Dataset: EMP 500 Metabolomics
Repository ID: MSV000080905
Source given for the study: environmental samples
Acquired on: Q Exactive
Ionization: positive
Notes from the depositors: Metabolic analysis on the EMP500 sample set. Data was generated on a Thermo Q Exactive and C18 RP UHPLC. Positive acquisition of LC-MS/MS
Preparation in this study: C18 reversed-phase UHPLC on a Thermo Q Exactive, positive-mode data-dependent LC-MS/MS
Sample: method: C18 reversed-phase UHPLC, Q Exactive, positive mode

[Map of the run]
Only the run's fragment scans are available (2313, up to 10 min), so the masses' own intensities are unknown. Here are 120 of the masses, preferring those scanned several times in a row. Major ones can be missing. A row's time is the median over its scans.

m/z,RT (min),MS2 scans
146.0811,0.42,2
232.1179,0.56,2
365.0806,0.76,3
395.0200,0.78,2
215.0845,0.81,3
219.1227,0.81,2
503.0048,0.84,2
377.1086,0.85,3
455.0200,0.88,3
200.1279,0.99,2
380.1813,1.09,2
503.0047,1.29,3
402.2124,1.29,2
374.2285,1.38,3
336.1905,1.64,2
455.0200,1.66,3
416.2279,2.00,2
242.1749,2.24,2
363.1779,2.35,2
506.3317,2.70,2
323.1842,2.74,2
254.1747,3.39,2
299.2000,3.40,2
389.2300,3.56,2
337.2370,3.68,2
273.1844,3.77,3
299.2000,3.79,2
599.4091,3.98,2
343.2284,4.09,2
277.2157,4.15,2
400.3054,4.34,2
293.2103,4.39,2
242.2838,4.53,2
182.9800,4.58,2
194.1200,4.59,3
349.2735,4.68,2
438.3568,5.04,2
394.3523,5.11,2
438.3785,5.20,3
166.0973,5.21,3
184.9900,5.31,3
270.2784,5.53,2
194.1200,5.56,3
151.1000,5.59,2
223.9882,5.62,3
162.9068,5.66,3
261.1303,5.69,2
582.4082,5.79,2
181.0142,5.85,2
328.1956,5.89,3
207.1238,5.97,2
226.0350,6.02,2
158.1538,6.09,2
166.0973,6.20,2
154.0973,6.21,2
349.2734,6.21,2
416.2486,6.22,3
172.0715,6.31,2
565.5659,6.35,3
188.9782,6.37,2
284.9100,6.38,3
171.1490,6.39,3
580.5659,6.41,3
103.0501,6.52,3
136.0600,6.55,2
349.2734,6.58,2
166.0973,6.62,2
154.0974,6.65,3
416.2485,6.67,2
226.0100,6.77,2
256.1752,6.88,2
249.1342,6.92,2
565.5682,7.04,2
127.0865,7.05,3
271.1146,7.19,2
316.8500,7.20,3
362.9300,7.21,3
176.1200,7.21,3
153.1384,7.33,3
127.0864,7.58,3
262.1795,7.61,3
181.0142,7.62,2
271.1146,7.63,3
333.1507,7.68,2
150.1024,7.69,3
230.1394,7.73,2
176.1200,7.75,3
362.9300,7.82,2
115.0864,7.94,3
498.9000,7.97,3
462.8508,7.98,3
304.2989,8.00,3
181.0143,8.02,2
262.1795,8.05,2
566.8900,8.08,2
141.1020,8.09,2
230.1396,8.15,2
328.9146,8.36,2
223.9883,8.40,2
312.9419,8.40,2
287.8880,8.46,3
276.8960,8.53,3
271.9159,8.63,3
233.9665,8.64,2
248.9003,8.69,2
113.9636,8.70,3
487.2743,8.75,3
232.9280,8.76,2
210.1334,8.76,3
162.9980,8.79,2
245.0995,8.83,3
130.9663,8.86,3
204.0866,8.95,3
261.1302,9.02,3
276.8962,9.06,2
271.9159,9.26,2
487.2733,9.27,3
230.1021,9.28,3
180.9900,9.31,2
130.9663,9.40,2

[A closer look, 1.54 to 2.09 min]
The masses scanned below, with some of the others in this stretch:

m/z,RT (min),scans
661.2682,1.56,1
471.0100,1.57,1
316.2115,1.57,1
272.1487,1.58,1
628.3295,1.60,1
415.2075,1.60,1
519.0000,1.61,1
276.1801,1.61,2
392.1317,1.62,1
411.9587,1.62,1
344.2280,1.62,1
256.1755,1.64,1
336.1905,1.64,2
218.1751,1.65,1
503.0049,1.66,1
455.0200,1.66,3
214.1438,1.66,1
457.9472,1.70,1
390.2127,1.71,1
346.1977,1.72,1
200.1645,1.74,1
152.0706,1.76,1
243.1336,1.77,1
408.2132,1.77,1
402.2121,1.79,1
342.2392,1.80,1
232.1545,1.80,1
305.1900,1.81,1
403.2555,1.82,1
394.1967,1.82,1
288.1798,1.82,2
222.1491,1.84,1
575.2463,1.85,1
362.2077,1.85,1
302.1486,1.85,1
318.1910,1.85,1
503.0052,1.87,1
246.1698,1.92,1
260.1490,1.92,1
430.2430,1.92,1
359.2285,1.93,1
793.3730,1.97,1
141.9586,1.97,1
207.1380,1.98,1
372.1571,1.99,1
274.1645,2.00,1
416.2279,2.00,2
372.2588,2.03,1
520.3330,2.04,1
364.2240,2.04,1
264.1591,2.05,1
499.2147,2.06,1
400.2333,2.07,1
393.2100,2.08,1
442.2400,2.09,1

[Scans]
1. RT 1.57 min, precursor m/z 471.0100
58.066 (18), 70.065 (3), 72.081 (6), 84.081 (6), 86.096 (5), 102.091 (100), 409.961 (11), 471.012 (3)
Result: Small ions: 102.091 C5H12NO+, 86.096 C5H12N+, 84.081 C5H10N+, 72.081 C4H10N+, 58.066 C3H8N+.

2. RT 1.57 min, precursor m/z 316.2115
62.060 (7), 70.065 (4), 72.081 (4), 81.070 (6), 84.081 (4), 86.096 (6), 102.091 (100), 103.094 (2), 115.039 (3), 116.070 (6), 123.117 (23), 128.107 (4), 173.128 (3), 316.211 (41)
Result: C16H30NO5+; most likely C16H29NO5 as [M+H]+. No structure assigned. Class: Fatty Acyls.
Chance of each structure for C16H29NO5 [M+H]+:
- COC(=O)CCC(=O)OCCN1C(C)(C)CC(O)CC1(C)C, p=0.10
- CC1(C)CC(OC(=O)CCCC(=O)O)CC(C)(C)N1CCO (in silico), p=0.04
- COC(=O)CCC(=O)OC1CC(C)(C)N(CCO)C(C)(C)C1 (in silico), p=0.04
- none of these, p=0.82
Assigned peaks:
- 316.211 = C16H30NO5+ (precursor)
- 123.117 = C9H15+ loss of C7H15NO5
- 116.070 = C5H10NO2+
- 102.091 = C5H12NO+
- 86.096 = C5H12N+
- 84.081 = C5H10N+
- 81.070 = C6H9+
- 70.065 = C4H8N+
- 62.060 = C2H8NO+

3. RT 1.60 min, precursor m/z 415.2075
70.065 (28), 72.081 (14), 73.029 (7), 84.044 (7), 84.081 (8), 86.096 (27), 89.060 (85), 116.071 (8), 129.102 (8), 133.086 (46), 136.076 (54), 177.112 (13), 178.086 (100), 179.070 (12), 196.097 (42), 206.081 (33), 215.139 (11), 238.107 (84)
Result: Ion formula probably C19H31N2O8+. The call may need more than this one scan.
Assigned peaks:
- 238.107 = C12H16NO4+ loss of C7H15NO4
- 215.139 = C10H19N2O3+
- 206.081 = C11H12NO3+
- 196.097 = C10H14NO3+
- 179.070 = C10H11O3+
- 178.086 = C10H12NO2+
- 177.112 = C8H17O4+
- 136.076 = C8H10NO+
- 133.086 = C6H13O3+
- 129.102 = C6H13N2O+
- 116.071 = C5H10NO2+
- 89.060 = C4H9O2+
- 86.096 = C5H12N+
- 84.081 = C5H10N+
- 84.044 = C4H6NO+
- 73.029 = C3H5O2+
- 72.081 = C4H10N+
- 70.065 = C4H8N+

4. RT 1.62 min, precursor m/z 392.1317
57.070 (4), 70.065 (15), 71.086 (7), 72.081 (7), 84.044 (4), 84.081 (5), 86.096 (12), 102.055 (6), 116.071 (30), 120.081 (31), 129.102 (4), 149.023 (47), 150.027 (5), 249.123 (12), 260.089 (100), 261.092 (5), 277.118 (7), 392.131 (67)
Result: Precursor loses C5H8O4 to 260.089. Small ions: 120.081 C8H10N+, 116.071 C5H10NO2+, 102.055 C4H8NO2+, 86.096 C5H12N+, 72.081 C4H10N+, 71.086 C5H11+, 70.065 C4H8N+. Commonly read as 120.081 (phenylalanine immonium), though other structures fit.

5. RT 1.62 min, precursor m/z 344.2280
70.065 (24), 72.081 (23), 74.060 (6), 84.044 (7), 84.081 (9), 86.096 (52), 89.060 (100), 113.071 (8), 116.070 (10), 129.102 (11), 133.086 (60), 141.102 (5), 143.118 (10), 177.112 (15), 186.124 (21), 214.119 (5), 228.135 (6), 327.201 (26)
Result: Composition C14H34NO8+; not identified further. Class: Organooxygen compounds.
Assigned peaks:
- 327.201 = C14H31O8+ loss of NH3
- 177.112 = C8H17O4+
- 133.086 = C6H13O3+
- 89.060 = C4H9O2+

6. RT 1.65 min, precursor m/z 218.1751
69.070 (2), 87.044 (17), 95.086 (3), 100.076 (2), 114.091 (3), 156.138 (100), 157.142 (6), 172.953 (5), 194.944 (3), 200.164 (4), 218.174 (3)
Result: C11H24NO3+; most likely C11H23NO3 as [M+H]+. No structure assigned.
Chance of each structure for C11H23NO3 [M+H]+:
- N-[2-(2-hydroxyethoxy)ethyl]heptanamide, CCCCCCC(=O)NCCOCCO, p=0.17
- none of these, p=0.83
Assigned peaks:
- 218.174 = C11H24NO3+ (precursor)
- 156.138 = C9H18NO+ loss of C2H6O2
- 87.044 = C4H7O2+ loss of C7H17NO

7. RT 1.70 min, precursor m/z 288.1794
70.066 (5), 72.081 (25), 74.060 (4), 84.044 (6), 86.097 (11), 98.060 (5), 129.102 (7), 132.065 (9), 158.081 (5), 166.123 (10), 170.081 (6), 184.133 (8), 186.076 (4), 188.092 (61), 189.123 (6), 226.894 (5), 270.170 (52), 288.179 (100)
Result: Composition C14H26NO5+; not identified further.
Assigned peaks:
- 288.179 = C14H26NO5+ (precursor)
- 270.170 = C14H24NO4+ loss of H2O
- 188.092 = C8H14NO4+ loss of C6H12O
- 186.076 = C8H12NO4+ loss of C6H14O
- 184.133 = C10H18NO2+ loss of C4H8O3
- 170.081 = C8H12NO3+ loss of C6H14O2
- 166.123 = C10H16NO+ loss of C4H10O4
- 158.081 = C7H12NO3+ loss of C7H14O2
- 132.065 = C5H10NO3+ loss of C9H16O2
- 98.060 = C5H8NO+ loss of C9H18O4
- 86.097 = C5H12N+
- 84.044 = C4H6NO+
- 74.060 = C3H8NO+
- 72.081 = C4H10N+
- 70.066 = C4H8N+

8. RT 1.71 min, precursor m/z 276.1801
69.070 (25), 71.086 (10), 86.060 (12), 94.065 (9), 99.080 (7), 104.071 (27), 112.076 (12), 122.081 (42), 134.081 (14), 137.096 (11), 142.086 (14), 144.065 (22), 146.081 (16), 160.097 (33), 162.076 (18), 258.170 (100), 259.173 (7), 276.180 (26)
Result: C13H26NO5+; most likely C13H25NO5 as [M+H]+. No structure assigned.
Assigned peaks:
- 276.180 = C13H26NO5+ (precursor)
- 258.170 = C13H24NO4+ loss of H2O
- 162.076 = C6H12NO4+ loss of C7H14O
- 160.097 = C7H14NO3+ loss of C6H12O2
- 146.081 = C6H12NO3+ loss of C7H14O2
- 144.065 = C6H10NO3+ loss of C7H16O2
- 142.086 = C7H12NO2+ loss of C6H14O3
- 137.096 = C9H13O+
- 134.081 = C5H12NO3+ loss of C8H14O2
- 122.081 = C4H12NO3+ loss of C9H14O2
- 112.076 = C6H10NO+ loss of C7H16O4
- 104.071 = C4H10NO2+ loss of C9H16O3
- 99.080 = C6H11O+ loss of C7H15NO4
- 94.065 = C6H8N+
- 86.060 = C4H8NO+ loss of C9H18O4
- 71.086 = C5H11+
- 69.070 = C5H9+

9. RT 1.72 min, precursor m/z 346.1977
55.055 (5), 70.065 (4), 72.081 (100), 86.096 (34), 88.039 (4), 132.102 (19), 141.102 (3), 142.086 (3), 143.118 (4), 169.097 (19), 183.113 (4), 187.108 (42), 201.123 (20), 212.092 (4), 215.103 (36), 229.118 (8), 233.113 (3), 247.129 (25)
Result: C15H28N3O6+; most likely C15H27N3O6 as [M+H]+. No structure assigned.
Chance of each structure for C15H27N3O6 [M+H]+:
- Val-Asp-Ile, CCC(C)C(NC(=O)C(CC(=O)O)NC(=O)C(N)C(C)C)C(=O)O, p=0.09
- Val-Asp-Leu, CC(C)CC(NC(=O)C(CC(=O)O)NC(=O)C(N)C(C)C)C(=O)O, p=0.07
- none of these, p=0.84
Assigned peaks:
- 247.129 = C10H19N2O5+ loss of C5H9NO
- 229.118 = C10H17N2O4+ loss of C5H11NO2
- 215.103 = C9H15N2O4+ loss of C6H13NO2
- 201.123 = C9H17N2O3+ loss of C6H11NO3
- 187.108 = C8H15N2O3+ loss of C7H13NO3
- 183.113 = C9H15N2O2+ loss of C6H13NO4
- 169.097 = C8H13N2O2+ loss of C7H15NO4
- 132.102 = C6H14NO2+
- 88.039 = C3H6NO2+
- 86.096 = C5H12N+
- 72.081 = C4H10N+
- 55.055 = C4H7+

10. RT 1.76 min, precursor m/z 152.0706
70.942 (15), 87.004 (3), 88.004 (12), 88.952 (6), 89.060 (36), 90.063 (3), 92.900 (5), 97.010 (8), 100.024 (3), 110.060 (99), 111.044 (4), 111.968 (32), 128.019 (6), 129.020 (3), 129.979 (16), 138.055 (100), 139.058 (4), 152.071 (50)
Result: C8H10NO2+; most likely C8H9NO2 as [M+H]+. No structure assigned.
Assigned peaks:
- 152.071 = C8H10NO2+ (precursor)
- 138.055 = C7H8NO2+ loss of CH2
- 111.044 = C6H7O2+ loss of C2H3N
- 110.060 = C6H8NO+ loss of C2H2O

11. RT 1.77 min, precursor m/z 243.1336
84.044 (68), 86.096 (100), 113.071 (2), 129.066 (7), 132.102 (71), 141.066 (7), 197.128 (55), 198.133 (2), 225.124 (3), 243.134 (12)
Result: C11H19N2O4+; most likely C11H18N2O4 as [M+H]+. No structure assigned.
Chance of each structure for C11H18N2O4 [M+H]+:
- 3-(5-butan-2-yl-3,6-dioxopiperazin-2-yl)propanoic acid, CCC(C)C1NC(=O)C(CCC(=O)O)NC1=O, p=0.04
- PyroglutamylIsoleucine, CCC(C)C(NC(=O)C1CCC(=O)N1)C(=O)O, p=0.04
- Pyroglutamylleucine, CC(C)CC(NC(=O)C1CCC(=O)N1)C(=O)O, p=0.04
- none of these, p=0.88
Assigned peaks:
- 243.134 = C11H19N2O4+ (precursor)
- 197.128 = C10H17N2O2+ loss of CH2O2
- 141.066 = C6H9N2O2+ loss of C5H10O2
- 132.102 = C6H14NO2+ loss of C5H5NO2
- 129.066 = C5H9N2O2+ loss of C6H10O2
- 86.096 = C5H12N+ loss of C6H7NO4
- 84.044 = C4H6NO+ loss of C7H13NO3

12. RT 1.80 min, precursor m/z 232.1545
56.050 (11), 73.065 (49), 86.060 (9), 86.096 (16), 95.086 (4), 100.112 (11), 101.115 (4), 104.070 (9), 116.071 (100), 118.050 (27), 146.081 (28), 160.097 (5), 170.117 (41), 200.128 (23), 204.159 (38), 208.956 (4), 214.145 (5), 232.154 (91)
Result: Ion formula probably C11H22NO4+.
Assigned peaks:
- 232.154 = C11H22NO4+ (precursor)
- 204.159 = C10H22NO3+ loss of CO
- 200.128 = C10H18NO3+ loss of CH4O
- 170.117 = C9H16NO2+ loss of C2H6O2
- 160.097 = C7H14NO3+ loss of C4H8O
- 146.081 = C6H12NO3+ loss of C5H10O
- 118.050 = C4H8NO3+ loss of C7H14O
- 116.071 = C5H10NO2+ loss of C6H12O2
- 104.070 = C4H10NO2+ loss of C7H12O2
- 100.112 = C6H14N+ loss of C5H8O4
- 95.086 = C7H11+ loss of C4H11NO4
- 86.096 = C5H12N+ loss of C6H10O4
- 86.060 = C4H8NO+ loss of C7H14O3
- 73.065 = C4H9O+ loss of C7H13NO3
- 56.050 = C3H6N+ loss of C8H16O4

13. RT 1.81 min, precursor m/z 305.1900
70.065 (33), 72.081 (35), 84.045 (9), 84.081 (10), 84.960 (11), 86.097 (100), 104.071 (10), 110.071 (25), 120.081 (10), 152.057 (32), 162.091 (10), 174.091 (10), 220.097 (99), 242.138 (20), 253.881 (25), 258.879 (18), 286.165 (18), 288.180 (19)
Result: Small ions: 104.071 C4H10NO2+, 86.097 C5H12N+, 84.081 C5H10N+, 84.045 C4H6NO+, 72.081 C4H10N+, 70.065 C4H8N+. Commonly read as 86.097 (leucine or isoleucine immonium), 70.065 (proline immonium), though other structures fit.

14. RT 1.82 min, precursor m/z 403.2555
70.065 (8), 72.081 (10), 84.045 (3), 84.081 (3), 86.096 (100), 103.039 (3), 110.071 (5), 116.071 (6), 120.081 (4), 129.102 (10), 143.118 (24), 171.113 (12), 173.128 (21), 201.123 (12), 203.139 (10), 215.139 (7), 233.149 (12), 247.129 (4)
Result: C18H35N4O6+; most likely C18H34N4O6 as [M+H]+. No structure assigned.
Assigned peaks:
- 247.129 = C10H19N2O5+ loss of C8H16N2O
- 233.149 = C10H21N2O4+ loss of C8H14N2O2
- 215.139 = C10H19N2O3+ loss of C8H16N2O3
- 203.139 = C9H19N2O3+
- 201.123 = C9H17N2O3+
- 173.128 = C8H17N2O2+
- 171.113 = C8H15N2O2+
- 143.118 = C7H15N2O+
- 129.102 = C6H13N2O+
- 120.081 = C8H10N+
- 116.071 = C5H10NO2+
- 110.071 = C5H8N3+
- 86.096 = C5H12N+
- 72.081 = C4H10N+
- 70.065 = C4H8N+

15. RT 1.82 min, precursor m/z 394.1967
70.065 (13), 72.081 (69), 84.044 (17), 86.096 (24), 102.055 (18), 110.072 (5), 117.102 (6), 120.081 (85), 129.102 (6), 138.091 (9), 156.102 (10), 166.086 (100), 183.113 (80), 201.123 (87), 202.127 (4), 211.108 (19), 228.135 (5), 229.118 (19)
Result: Glu-Val-Phe, C19H27N3O6, [M+H]+, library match (level 2). SMILES CC(C)C(NC(=O)C(N)CCC(=O)O)C(=O)NC(Cc1ccccc1)C(=O)O.
Assigned peaks:
- 229.118 = C10H17N2O4+ (*C(=O)C(NC(=O)C(N)CCC(=O)O)C(C)C)
- 211.108 = C10H15N2O3+ loss of C9H13NO3
- 201.123 = C9H17N2O3+ (*C(NC(=O)C(N)CCC(=O)O)C(C)C)
- 183.113 = C9H15N2O2+
- 166.086 = C9H12NO2+ (*NC(Cc1ccccc1)C(=O)O)
- 156.102 = C8H14NO2+
- 138.091 = C8H12NO+
- 129.102 = C6H13N2O+
- 120.081 = C8H10N+ phenylalanine immonium
- 110.072 = C5H8N3+
- 102.055 = C4H8NO2+ (*C(N)CCC(=O)O)
- 86.096 = C5H12N+
- 84.044 = C4H6NO+
- 72.081 = C4H10N+ valine immonium
- 70.065 = C4H8N+

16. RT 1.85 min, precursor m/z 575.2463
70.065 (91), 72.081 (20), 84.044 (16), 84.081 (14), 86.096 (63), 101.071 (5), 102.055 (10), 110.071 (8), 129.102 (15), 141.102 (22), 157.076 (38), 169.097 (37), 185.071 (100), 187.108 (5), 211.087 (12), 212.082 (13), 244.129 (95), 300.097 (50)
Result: Small ions: 169.097 C8H13N2O2+, 157.076 C10H9N2+, 110.071 C5H8N3+, 102.055 C4H8NO2+, 86.096 C5H12N+, 84.081 C5H10N+, 84.044 C4H6NO+, 72.081 C4H10N+, 70.065 C4H8N+. Commonly read as 86.096 (leucine or isoleucine immonium), 84.044 (glutamate or glutamine fragment), 70.065 (proline immonium), though other structures fit.

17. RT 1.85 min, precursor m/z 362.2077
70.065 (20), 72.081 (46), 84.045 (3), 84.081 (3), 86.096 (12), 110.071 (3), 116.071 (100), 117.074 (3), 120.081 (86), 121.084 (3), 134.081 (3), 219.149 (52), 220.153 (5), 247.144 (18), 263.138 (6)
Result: C19H28N3O4+; most likely C19H27N3O4 as [M+H]+. No structure assigned.
Chance of each structure for C19H27N3O4 [M+H]+:
- Val-Phe-Pro, CC(C)C(N)C(=O)NC(Cc1ccccc1)C(=O)N1CCCC1C(=O)O, p=0.43
- none of these, p=0.57
Assigned peaks:
- 263.138 = C14H19N2O3+ loss of C5H9NO
- 247.144 = C14H19N2O2+ loss of C5H9NO2
- 219.149 = C13H19N2O+ loss of C6H9NO3
- 120.081 = C8H10N+
- 116.071 = C5H10NO2+
- 86.096 = C5H12N+
- 72.081 = C4H10N+
- 70.065 = C4H8N+

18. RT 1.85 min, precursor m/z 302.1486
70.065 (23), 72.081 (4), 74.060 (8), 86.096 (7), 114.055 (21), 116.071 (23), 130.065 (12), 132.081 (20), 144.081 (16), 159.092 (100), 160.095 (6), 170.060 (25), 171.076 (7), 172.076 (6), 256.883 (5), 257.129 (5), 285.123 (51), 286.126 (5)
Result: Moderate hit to trp-pro, NC(Cc1c[nH]c2ccccc12)C(=O)N1CCCC1C(=O)O; C16H19N3O3 as [M+H]+. The formula is firmer than the structure.
Assigned peaks:
- 285.123 = C16H17N2O3+ loss of NH3
- 257.129 = C15H17N2O2+ loss of CH3NO
- 170.060 = C11H8NO+ loss of C5H12N2O2
- 159.092 = C10H11N2+ loss of C6H9NO3
- 144.081 = C10H10N+ loss of C6H10N2O3
- 132.081 = C9H10N+ loss of C7H10N2O3

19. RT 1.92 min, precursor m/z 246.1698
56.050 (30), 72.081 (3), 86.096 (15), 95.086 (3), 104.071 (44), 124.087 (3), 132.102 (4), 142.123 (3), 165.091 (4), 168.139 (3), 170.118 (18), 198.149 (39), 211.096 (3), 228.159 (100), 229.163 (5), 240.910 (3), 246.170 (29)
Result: Ion formula probably C12H24NO4+.
Assigned peaks:
- 246.170 = C12H24NO4+ (precursor)
- 228.159 = C12H22NO3+ loss of H2O
- 198.149 = C11H20NO2+ loss of CH4O2
- 170.118 = C9H16NO2+ loss of C3H8O2
- 165.091 = C10H13O2+
- 132.102 = C6H14NO2+ loss of C6H10O2
- 104.071 = C4H10NO2+ loss of C8H14O2
- 86.096 = C5H12N+ loss of C7H12O4
- 56.050 = C3H6N+ loss of C9H18O4

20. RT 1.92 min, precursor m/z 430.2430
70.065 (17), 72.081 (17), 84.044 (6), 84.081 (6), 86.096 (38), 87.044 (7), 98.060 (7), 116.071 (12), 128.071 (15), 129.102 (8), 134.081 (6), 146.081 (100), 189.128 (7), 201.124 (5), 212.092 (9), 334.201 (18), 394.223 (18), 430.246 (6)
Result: Level 4: C21H36NO8+.
Assigned peaks:
- 430.246 = C21H36NO8+ (precursor)
- 394.223 = C21H32NO6+ loss of 2 H2O
- 334.201 = C19H28NO4+
- 212.092 = C10H14NO4+
- 189.128 = C13H17O+
- 146.081 = C6H12NO3+
- 134.081 = C5H12NO3+
- 128.071 = C6H10NO2+
- 116.071 = C5H10NO2+
- 98.060 = C5H8NO+
- 87.044 = C4H7O2+
- 86.096 = C5H12N+
- 84.081 = C5H10N+
- 84.044 = C4H6NO+
- 72.081 = C4H10N+
- 70.065 = C4H8N+

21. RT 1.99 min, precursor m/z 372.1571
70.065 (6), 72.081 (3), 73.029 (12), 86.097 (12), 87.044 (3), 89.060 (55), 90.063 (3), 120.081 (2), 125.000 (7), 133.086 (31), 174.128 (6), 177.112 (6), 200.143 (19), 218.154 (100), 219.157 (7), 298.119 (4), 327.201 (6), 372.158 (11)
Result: Tentative formulas, best first: C17H27NO6P+, score 0.27. Small ions: 174.128 C12H16N+, 133.086 C6H13O3+, 89.060 C4H9O2+, 86.097 C5H12N+, 73.029 C3H5O2+, 70.065 C4H8N+. Commonly read as 133.086 (polyethylene glycol unit), 89.060 (polyethylene glycol unit), though other structures fit.

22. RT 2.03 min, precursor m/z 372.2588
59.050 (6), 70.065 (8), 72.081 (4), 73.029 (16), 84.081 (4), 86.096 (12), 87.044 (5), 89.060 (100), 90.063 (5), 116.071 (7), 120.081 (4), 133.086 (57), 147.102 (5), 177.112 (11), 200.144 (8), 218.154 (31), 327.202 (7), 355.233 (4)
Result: C16H38NO8+; most likely C16H34O8 as [M+NH4]+. No structure assigned.
Chance of each structure for C16H34O8 [M+NH4]+:
- COCCOCCOCCOCCOCCOCCOCCOC, p=0.08
- CC(O)COC(C)COCCOCCOCCOCCOCCO (in silico), p=0.06
- OCCCOCCOCCOCCOCCOCCOCCCO, p=0.04
- none of these, p=0.82
Assigned peaks:
- 327.202 = C14H31O8+ loss of C2H7N
- 200.144 = C14H18N+
- 177.112 = C8H17O4+
- 147.102 = C7H15O3+
- 133.086 = C6H13O3+
- 89.060 = C4H9O2+
- 87.044 = C4H7O2+
- 73.029 = C3H5O2+
- 59.050 = C3H7O+

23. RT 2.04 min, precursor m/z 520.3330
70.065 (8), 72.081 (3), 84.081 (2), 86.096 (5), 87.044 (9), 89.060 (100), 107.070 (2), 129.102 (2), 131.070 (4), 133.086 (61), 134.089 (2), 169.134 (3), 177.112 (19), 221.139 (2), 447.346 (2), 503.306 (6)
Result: Composition C22H50NO12+; not identified further.
Assigned peaks:
- 503.306 = C22H47O12+ loss of NH3
- 177.112 = C8H17O4+
- 133.086 = C6H13O3+
- 89.060 = C4H9O2+
- 87.044 = C4H7O2+

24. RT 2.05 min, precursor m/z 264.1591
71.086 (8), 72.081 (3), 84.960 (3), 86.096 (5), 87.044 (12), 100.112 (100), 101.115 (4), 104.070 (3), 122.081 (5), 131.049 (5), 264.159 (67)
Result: Ion formula probably C15H22NO3+.
Assigned peaks:
- 264.159 = C15H22NO3+ (precursor)
- 131.049 = C9H7O+ loss of C6H15NO2
- 122.081 = C4H12NO3+ loss of C11H10
- 100.112 = C6H14N+ loss of C9H8O3
- 87.044 = C4H7O2+ loss of C11H15NO
- 86.096 = C5H12N+ loss of C10H10O3
- 71.086 = C5H11+ loss of C10H11NO3

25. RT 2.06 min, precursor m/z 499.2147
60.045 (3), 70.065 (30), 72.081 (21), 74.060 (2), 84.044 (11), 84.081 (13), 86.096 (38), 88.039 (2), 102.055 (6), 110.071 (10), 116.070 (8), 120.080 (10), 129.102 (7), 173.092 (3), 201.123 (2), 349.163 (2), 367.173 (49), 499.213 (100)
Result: Precursor loses C5H8O4 to 367.173. Small ions: 173.092 C7H13N2O3+, 129.102 C6H13N2O+, 120.080 C8H10N+, 116.070 C5H10NO2+, 110.071 C5H8N3+, 102.055 C4H8NO2+, 86.096 C5H12N+, 84.081 C5H10N+, 84.044 C4H6NO+, 72.081 C4H10N+, 70.065 C4H8N+, 60.045 C2H6NO+. Commonly read as 120.080 (phenylalanine immonium), 110.071 (histidine immonium), 86.096 (leucine or isoleucine immonium), though other structures fit.

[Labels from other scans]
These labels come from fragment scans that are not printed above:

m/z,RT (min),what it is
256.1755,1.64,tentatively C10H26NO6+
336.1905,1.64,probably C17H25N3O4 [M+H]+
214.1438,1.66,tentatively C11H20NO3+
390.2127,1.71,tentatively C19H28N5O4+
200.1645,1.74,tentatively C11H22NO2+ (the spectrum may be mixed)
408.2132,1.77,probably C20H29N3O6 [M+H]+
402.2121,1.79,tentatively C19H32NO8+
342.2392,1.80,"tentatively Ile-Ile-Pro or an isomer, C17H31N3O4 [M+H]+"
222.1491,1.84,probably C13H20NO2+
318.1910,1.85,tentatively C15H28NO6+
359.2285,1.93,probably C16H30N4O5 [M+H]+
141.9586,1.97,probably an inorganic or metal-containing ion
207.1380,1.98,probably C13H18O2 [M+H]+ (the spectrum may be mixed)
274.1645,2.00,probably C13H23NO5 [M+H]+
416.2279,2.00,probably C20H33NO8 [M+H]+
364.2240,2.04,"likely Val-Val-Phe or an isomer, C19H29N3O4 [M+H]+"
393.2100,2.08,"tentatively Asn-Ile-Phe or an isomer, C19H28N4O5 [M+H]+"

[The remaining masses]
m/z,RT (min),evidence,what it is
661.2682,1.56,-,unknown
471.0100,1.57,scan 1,unknown
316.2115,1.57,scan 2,probably C16H29NO5 [M+H]+
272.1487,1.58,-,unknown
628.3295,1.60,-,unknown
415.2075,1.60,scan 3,tentatively C19H31N2O8+
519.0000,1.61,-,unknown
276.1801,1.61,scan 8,probably C13H25NO5 [M+H]+
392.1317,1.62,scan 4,unknown
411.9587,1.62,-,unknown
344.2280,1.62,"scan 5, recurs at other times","C14H34NO8+ (perhaps background, or a peak's tail)"
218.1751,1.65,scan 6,probably C11H23NO3 [M+H]+
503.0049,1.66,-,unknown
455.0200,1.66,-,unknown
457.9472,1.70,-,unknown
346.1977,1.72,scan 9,probably C15H27N3O6 [M+H]+
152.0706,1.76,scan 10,probably C8H9NO2 [M+H]+
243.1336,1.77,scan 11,probably C11H18N2O4 [M+H]+
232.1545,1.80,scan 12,tentatively C11H22NO4+
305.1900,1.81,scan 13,unknown
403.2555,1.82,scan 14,probably C18H34N4O6 [M+H]+
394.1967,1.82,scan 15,"putatively Glu-Val-Phe, C19H27N3O6 [M+H]+"
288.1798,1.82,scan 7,C14H26NO5+
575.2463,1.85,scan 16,unknown
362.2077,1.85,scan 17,probably C19H27N3O4 [M+H]+
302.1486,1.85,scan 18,"tentatively trp-pro or an isomer, C16H19N3O3 [M+H]+"
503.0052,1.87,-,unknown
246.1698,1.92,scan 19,tentatively C12H24NO4+
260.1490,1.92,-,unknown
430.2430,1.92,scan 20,C21H36NO8+
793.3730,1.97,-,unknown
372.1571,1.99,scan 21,unknown
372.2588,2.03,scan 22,probably C16H34O8 [M+NH4]+
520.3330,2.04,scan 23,C22H50NO12+
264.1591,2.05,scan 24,tentatively C15H22NO3+
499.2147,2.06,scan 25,unknown
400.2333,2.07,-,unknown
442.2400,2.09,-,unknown